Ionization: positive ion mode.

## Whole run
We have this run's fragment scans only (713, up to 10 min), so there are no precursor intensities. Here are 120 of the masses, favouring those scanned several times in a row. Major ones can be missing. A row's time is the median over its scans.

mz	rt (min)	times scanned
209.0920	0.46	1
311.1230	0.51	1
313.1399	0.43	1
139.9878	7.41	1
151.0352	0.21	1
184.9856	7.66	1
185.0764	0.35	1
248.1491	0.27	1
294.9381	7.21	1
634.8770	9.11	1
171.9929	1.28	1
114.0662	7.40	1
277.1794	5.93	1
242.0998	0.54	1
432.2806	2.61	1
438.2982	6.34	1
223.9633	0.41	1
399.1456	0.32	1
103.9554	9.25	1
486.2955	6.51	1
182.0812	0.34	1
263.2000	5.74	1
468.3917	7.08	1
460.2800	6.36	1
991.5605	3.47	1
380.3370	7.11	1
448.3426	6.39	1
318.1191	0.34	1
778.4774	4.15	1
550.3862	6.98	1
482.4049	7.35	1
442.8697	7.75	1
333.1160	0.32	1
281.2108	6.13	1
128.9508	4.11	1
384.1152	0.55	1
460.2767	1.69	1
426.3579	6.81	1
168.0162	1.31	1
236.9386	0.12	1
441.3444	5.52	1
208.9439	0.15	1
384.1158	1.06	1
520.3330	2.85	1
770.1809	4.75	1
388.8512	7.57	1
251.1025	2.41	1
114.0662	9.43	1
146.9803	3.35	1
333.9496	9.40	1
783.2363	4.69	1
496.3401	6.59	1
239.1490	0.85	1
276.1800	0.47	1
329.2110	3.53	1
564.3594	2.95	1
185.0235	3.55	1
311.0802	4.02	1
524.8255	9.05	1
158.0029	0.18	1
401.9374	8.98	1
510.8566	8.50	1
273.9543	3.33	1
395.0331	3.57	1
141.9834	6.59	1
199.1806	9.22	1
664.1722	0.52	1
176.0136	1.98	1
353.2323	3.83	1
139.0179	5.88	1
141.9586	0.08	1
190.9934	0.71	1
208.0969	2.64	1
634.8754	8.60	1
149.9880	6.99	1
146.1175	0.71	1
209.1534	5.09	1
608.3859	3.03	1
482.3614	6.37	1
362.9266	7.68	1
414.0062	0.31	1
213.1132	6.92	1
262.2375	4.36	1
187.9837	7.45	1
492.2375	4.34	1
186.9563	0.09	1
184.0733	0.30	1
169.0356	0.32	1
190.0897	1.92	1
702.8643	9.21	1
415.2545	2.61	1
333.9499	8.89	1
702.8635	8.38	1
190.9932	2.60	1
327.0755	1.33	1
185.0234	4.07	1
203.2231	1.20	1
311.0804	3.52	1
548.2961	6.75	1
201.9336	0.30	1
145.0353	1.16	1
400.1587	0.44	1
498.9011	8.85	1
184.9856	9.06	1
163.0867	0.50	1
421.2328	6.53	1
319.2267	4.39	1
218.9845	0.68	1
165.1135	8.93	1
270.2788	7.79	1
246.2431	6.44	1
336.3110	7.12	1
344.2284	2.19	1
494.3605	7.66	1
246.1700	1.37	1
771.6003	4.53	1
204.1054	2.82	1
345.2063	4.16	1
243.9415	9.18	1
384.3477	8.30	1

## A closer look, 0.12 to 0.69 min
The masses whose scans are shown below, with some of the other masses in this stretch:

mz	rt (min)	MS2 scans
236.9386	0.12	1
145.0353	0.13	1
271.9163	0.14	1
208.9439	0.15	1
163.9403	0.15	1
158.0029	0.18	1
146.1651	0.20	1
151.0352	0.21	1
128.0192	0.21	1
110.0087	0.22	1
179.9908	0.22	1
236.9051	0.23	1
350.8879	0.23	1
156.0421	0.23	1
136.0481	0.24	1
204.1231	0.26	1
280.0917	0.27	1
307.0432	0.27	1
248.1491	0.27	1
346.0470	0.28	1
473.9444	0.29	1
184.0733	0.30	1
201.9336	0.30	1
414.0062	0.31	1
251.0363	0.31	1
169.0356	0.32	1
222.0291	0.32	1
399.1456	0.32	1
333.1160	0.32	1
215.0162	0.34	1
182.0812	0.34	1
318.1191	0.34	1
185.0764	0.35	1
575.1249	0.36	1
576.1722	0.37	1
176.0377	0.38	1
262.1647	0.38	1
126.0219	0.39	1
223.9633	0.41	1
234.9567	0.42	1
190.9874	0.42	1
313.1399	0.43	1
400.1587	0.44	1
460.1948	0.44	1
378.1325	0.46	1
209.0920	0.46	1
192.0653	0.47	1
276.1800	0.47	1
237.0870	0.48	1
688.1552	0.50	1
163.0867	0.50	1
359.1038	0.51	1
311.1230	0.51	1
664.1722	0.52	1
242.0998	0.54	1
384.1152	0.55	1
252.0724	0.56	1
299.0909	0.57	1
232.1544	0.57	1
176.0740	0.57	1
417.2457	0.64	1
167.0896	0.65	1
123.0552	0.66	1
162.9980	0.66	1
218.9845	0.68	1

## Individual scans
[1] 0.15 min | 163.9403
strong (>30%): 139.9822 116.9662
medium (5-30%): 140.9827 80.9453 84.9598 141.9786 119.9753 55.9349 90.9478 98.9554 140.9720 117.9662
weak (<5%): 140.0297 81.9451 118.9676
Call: Likely inorganic or metal-containing ion. Confidence 0.80.

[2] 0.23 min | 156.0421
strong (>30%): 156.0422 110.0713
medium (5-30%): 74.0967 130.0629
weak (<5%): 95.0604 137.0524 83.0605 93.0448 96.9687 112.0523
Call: Likely inorganic or metal-containing ion. A better scan would help confirm this. Confidence 0.78.

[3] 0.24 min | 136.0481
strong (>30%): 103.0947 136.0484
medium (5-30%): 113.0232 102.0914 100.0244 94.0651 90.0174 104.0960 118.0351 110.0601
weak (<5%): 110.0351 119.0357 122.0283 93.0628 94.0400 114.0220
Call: Best ion formula, uncertain: C4H7N3NaO+. Another ion of the same compound would help confirm this.

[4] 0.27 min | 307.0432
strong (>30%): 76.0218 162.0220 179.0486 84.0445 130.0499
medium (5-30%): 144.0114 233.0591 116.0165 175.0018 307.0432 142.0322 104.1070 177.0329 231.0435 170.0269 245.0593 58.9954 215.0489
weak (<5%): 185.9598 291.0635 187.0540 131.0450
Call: Precursor loses C5H8O4 to 175.0018. Low-mass fragments fit 130.0499 C5H8NO3+, 104.1070 C5H14NO+, 84.0445 C4H6NO+. No formula scored well. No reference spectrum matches.

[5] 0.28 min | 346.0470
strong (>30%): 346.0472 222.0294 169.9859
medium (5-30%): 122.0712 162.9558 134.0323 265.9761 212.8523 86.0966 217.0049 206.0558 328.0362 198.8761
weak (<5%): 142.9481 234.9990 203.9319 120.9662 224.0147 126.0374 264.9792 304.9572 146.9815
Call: Low-mass fragments fit 122.0712 C6H8N3+, 86.0966 C5H12N+. No formula scored well. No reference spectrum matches.

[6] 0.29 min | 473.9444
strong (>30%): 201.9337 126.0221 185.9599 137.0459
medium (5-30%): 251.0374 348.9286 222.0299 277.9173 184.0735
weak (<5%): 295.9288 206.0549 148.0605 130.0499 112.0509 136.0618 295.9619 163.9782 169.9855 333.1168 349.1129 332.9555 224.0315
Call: Likely inorganic or metal-containing ion. A better scan would help confirm this. Confidence 0.78.

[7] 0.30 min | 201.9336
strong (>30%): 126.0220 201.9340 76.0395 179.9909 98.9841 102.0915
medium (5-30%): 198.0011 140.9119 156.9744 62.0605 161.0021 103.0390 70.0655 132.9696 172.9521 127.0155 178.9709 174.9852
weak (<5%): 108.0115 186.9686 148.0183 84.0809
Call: No formula scored well. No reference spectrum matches.

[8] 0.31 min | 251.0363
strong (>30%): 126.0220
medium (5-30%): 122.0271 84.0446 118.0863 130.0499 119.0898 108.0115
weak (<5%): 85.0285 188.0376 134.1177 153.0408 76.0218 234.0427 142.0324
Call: Best ion formula, uncertain: C4H15N2O6S2+. Confidence 0.81.
Peaks: 126.0220 C2H8NO3S+; 122.0271 C3H8NO2S+; 108.0115 C2H6NO2S+; 84.0446 C4H6NO+

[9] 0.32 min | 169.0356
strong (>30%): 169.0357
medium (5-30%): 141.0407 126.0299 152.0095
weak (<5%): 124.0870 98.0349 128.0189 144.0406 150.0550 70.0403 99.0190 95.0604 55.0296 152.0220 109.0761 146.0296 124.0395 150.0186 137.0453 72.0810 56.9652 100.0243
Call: Likely Uric acid, O=c1[nH]c(=O)c2[nH]c(O)nc2[nH]1 (C5H4N4O3, [M+H]+). Confidence 0.83. Likely class: Imidazopyrimidines.
Candidates for C5H4N4O3 [M+H]+, with the chance of each: 0.83 Uric acid, O=c1[nH]c(=O)c2[nH]c(O)nc2[nH]1; 0.04 2,4-dihydro-1H-pyrazolo[4,3-d]pyrimidine-3,5,7-trione, O=c1[nH]c(=O)c2[nH][nH]c(=O)c2[nH]1; 0.13 other
Peaks: 169.0357 C5H5N4O3+ precursor; 141.0407 C4H5N4O2+ loss of CO; 126.0299 C4H4N3O2+ loss of HNCO; 99.0190 C3H3N2O2+ loss of C2H2N2O; 98.0349 C3H4N3O+ loss of C2HNO2; 55.0296 C2H3N2+

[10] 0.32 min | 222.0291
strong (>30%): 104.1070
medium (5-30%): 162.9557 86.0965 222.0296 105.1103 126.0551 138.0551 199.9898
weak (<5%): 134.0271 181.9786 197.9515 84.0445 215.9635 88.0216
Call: The ion is C5H14KNO4P+. Another ion of the same compound would help confirm this. Confidence 0.95.
Peaks: 222.0296 C5H14KNO4P+ precursor; 162.9557 C2H5KO4P+ loss of C3H9N; 104.1070 C5H14NO+; 86.0965 C5H12N+

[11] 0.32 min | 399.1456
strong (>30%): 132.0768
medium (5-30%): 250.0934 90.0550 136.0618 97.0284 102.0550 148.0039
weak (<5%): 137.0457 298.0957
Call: C15H23N6O5S+; most likely C15H23N6O5S as [M]+. No structure assigned. Confidence 0.82. Likely class: 5'-deoxyribonucleosides.
Peaks: 250.0934 C10H12N5O3+; 136.0618 C5H6N5+; 132.0768 C4H10N3O2+; 102.0550 C4H8NO2+; 97.0284 C5H5O2+; 90.0550 C3H8NO2+

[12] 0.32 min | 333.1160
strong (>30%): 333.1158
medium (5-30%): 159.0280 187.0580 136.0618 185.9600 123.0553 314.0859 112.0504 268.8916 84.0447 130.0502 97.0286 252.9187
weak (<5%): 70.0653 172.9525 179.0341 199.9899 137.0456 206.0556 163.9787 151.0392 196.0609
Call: Precursor loses C6H10O4 to 187.0580. Low-mass fragments fit 137.0456 C5H5N4O+, 136.0618 C5H6N5+, 130.0502 C5H8NO3+, 123.0553 C6H7N2O+, 112.0504 C4H6N3O+, 97.0286 C5H5O2+, 84.0447 C4H6NO+, 70.0653 C4H8N+. No formula scored well. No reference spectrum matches.

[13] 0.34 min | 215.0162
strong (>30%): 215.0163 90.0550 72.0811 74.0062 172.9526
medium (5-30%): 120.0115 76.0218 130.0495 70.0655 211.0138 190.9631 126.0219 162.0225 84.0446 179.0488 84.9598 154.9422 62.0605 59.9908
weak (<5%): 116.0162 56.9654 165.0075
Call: No formula scored well. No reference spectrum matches.

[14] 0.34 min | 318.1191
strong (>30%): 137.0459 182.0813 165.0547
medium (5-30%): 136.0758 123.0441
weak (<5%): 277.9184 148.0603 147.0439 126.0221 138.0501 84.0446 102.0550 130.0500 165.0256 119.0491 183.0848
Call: Low-mass fragments fit 137.0459 C5H5N4O+, 136.0758 C8H10NO+, 123.0441 C7H7O2+. Formula candidates: C14H24NO3S2+ 0.31. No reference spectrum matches.

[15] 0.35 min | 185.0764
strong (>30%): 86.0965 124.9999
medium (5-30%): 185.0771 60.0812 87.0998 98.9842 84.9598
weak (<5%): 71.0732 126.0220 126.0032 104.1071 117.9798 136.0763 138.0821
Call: Best structure, with high confidence: Phosphocholine, C[N+](C)(C)CCOP(=O)([O-])O (C5H15NO4P, [M]+). The selected precursor is its M+1 isotope peak. Confidence 0.90.

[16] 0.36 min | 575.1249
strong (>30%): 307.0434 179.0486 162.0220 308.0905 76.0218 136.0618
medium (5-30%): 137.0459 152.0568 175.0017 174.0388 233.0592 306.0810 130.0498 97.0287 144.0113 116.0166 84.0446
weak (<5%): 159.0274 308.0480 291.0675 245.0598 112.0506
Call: Low-mass fragments fit 137.0459 C5H5N4O+, 136.0618 C5H6N5+, 130.0498 C5H8NO3+, 97.0287 C5H5O2+, 84.0446 C4H6NO+. No formula scored well. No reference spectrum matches.

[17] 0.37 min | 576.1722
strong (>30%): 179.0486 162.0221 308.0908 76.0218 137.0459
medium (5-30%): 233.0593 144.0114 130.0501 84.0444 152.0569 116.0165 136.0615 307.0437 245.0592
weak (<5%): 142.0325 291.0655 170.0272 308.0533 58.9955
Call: Low-mass fragments fit 137.0459 C5H5N4O+, 136.0615 C5H6N5+, 130.0501 C5H8NO3+, 84.0444 C4H6NO+. No formula scored well. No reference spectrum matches.

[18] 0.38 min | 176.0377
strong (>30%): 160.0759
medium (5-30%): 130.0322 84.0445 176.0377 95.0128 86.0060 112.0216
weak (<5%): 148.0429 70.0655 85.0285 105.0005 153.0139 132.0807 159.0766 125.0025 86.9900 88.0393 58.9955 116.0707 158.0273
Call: The ion is C6H10NO3S+. Some main peaks are unassigned, so the spectrum may be mixed.

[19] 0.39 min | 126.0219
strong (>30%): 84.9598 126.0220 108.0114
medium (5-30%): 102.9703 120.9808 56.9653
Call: Best structure, with high confidence: Taurine, NCCS(=O)(=O)O (C2H7NO3S, [M+H]+). Some main peaks are unassigned, so the spectrum may be mixed.

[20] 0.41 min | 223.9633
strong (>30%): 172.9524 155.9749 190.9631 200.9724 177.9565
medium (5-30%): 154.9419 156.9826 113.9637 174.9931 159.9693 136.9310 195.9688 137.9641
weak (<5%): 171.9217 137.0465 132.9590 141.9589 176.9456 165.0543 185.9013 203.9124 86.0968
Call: Likely inorganic or metal-containing ion. Confidence 0.80.

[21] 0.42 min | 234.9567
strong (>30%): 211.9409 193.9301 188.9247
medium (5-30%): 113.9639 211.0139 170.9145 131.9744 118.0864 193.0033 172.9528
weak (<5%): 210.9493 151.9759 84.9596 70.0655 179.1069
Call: Likely inorganic or metal-containing ion. Confidence 0.80.

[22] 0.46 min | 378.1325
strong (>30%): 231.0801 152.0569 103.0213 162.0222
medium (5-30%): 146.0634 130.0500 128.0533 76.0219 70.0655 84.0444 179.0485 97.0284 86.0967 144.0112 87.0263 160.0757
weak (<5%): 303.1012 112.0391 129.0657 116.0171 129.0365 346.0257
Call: Low-mass fragments fit 130.0500 C5H8NO3+, 97.0284 C5H5O2+, 86.0967 C5H12N+, 84.0444 C4H6NO+, 70.0655 C4H8N+. No formula scored well. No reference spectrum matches.

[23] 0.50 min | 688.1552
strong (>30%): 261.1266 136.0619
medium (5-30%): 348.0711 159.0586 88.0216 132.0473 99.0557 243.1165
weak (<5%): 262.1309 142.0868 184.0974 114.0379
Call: Best structure, with high confidence: 3'-Dephosphocoenzyme A, CC(C)(COP(=O)(O)OP(=O)(O)OCC1OC(n2cnc3c(N)ncnc32)C(O)C1O)C(O)C(=O)NCCC(=O)NCCS (C21H35N7O13P2S, [M+H]+). Confidence 0.99. Likely class: Purine nucleotides.
Candidates for C21H35N7O13P2S [M+H]+, with the chance of each: 0.99 3'-Dephosphocoenzyme A, CC(C)(COP(=O)(O)OP(=O)(O)OCC1OC(n2cnc3c(N)ncnc32)C(O)C1O)C(O)C(=O)NCCC(=O)NCCS; 0.01 other
Peaks: 159.0586 C6H11N2OS+; 142.0868 C7H12NO2+; 136.0619 C5H6N5+ protonated adenine; 132.0473 C5H10NOS+ (piece *CCC(=O)NCCS); 99.0557 C4H7N2O+; 88.0216 C3H6NS+

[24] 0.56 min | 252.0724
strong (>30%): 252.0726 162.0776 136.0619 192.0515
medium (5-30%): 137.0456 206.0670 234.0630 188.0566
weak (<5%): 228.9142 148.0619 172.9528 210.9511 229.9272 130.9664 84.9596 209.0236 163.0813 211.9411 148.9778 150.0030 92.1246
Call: The ion is C9H10N5O4+. Confidence 1.00. Likely class: Carboxylic acids and derivatives.
Peaks: 252.0726 C9H10N5O4+ precursor; 234.0630 C9H8N5O3+ loss of H2O; 206.0670 C8H8N5O2+ loss of CH2O2; 192.0515 C7H6N5O2+ loss of C2H4O2; 188.0566 C8H6N5O+ loss of CH2O2 + H2O; 162.0776 C7H8N5+ loss of C2H2O4; 148.0619 C6H6N5+; 137.0456 C5H5N4O+; 136.0619 C5H6N5+

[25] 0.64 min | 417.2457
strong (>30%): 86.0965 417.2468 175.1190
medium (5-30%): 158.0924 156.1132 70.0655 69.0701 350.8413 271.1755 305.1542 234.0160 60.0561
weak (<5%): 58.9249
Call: C17H33N6O6+; most likely C17H32N6O6 as [M+H]+. No structure assigned. Confidence 0.95. Likely class: Polypeptides.
Candidates for C17H32N6O6 [M+H]+, with the chance of each: 0.09 glutamylleucylarginine, CC(C)CC(NC(=O)C(N)CCC(=O)O)C(=O)NC(CCCN=C(N)N)C(=O)O; 0.06 CC(C)CC(NC(=O)CCC(N)C(=O)O)C(=O)NC(CCCN=C(N)N)C(=O)O; 0.04 leucylglutamylarginine, CC(C)CC(N)C(=O)NC(CCC(=O)O)C(=O)NC(CCCN=C(N)N)C(=O)O; 0.81 other
Peaks: 417.2468 C17H33N6O6+ precursor; 175.1190 C6H15N4O2+; 158.0924 C6H12N3O2+; 156.1132 C7H14N3O+; 86.0965 C5H12N+; 70.0655 C4H8N+; 69.0701 C5H9+

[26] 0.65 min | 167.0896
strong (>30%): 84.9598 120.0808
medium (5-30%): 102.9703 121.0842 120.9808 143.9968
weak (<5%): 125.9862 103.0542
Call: The ion is C9H12NO2+. The selected precursor is its M+1 isotope peak.

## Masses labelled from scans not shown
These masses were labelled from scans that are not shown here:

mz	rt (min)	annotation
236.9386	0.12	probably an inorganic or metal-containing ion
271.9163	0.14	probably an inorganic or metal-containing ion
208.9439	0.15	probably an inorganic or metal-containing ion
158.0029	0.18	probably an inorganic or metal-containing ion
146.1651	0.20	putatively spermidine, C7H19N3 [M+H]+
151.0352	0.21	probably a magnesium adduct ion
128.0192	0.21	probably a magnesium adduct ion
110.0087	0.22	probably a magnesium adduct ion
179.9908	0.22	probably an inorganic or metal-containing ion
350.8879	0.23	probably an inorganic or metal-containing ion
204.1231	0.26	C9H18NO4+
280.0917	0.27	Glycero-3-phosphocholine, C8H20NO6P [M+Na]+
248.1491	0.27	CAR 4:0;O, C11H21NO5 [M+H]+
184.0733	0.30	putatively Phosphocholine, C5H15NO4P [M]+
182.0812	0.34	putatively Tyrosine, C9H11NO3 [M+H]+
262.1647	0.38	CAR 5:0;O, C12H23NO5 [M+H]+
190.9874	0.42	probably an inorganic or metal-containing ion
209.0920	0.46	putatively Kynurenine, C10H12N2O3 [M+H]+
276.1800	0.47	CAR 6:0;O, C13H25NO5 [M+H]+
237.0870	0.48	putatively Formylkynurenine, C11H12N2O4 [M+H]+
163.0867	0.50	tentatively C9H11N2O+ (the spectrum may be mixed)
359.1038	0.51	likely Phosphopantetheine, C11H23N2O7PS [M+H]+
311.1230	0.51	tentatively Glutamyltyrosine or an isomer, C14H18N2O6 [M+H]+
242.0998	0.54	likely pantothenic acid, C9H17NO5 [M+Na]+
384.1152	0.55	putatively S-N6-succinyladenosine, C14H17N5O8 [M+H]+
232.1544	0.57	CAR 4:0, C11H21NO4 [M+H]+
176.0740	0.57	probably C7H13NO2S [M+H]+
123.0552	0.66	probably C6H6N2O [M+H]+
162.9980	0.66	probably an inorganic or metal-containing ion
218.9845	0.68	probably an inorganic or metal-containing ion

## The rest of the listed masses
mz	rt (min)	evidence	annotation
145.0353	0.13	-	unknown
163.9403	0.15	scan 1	probably an inorganic or metal-containing ion
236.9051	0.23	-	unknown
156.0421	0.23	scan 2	probably an inorganic or metal-containing ion
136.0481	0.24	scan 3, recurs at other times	tentatively C4H7N3NaO+ (perhaps background, or a peak's tail)
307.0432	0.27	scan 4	unknown
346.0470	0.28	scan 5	unknown
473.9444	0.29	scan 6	probably an inorganic or metal-containing ion
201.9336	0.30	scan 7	unknown
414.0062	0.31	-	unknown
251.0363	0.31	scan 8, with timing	probably [2M+H]+ of the molecule that gives 126.0219 (likely Taurine)
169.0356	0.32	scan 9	likely Uric acid, C5H4N4O3 [M+H]+
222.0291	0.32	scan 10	probably C5H14KNO4P+
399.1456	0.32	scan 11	probably C15H23N6O5S [M]+
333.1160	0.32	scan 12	unknown
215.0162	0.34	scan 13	unknown
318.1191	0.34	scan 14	unknown
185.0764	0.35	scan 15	perhaps an isotope peak of C5H15NO4P+
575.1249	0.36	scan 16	unknown
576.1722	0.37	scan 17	unknown
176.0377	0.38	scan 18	probably C6H10NO3S+ (the spectrum may be mixed)
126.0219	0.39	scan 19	likely Taurine, C2H7NO3S [M+H]+ (the spectrum may be mixed)
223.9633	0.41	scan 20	probably an inorganic or metal-containing ion
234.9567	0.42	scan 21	probably an inorganic or metal-containing ion
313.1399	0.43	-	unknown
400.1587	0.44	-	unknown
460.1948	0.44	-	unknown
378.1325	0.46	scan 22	unknown
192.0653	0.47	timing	probably [M+H-NH3]+ of the molecule that gives 209.0920 (putatively Kynurenine)
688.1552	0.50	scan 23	3'-Dephosphocoenzyme A, C21H35N7O13P2S [M+H]+
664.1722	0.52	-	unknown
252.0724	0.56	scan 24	C9H10N5O4+
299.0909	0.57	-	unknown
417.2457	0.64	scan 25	probably C17H32N6O6 [M+H]+
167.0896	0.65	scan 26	perhaps an isotope peak of C9H12NO2+

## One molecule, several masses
- At 0.39 min, 2 masses probably come from one molecule, likely Taurine (C2H7NO3S): 126.0219 [M+H]+ and 251.0363 [2M+H]+.
- At 0.46 min, 2 masses probably come from one molecule, putatively Kynurenine (C10H12N2O3): 209.0920 [M+H]+ and 192.0653 [M+H-NH3]+.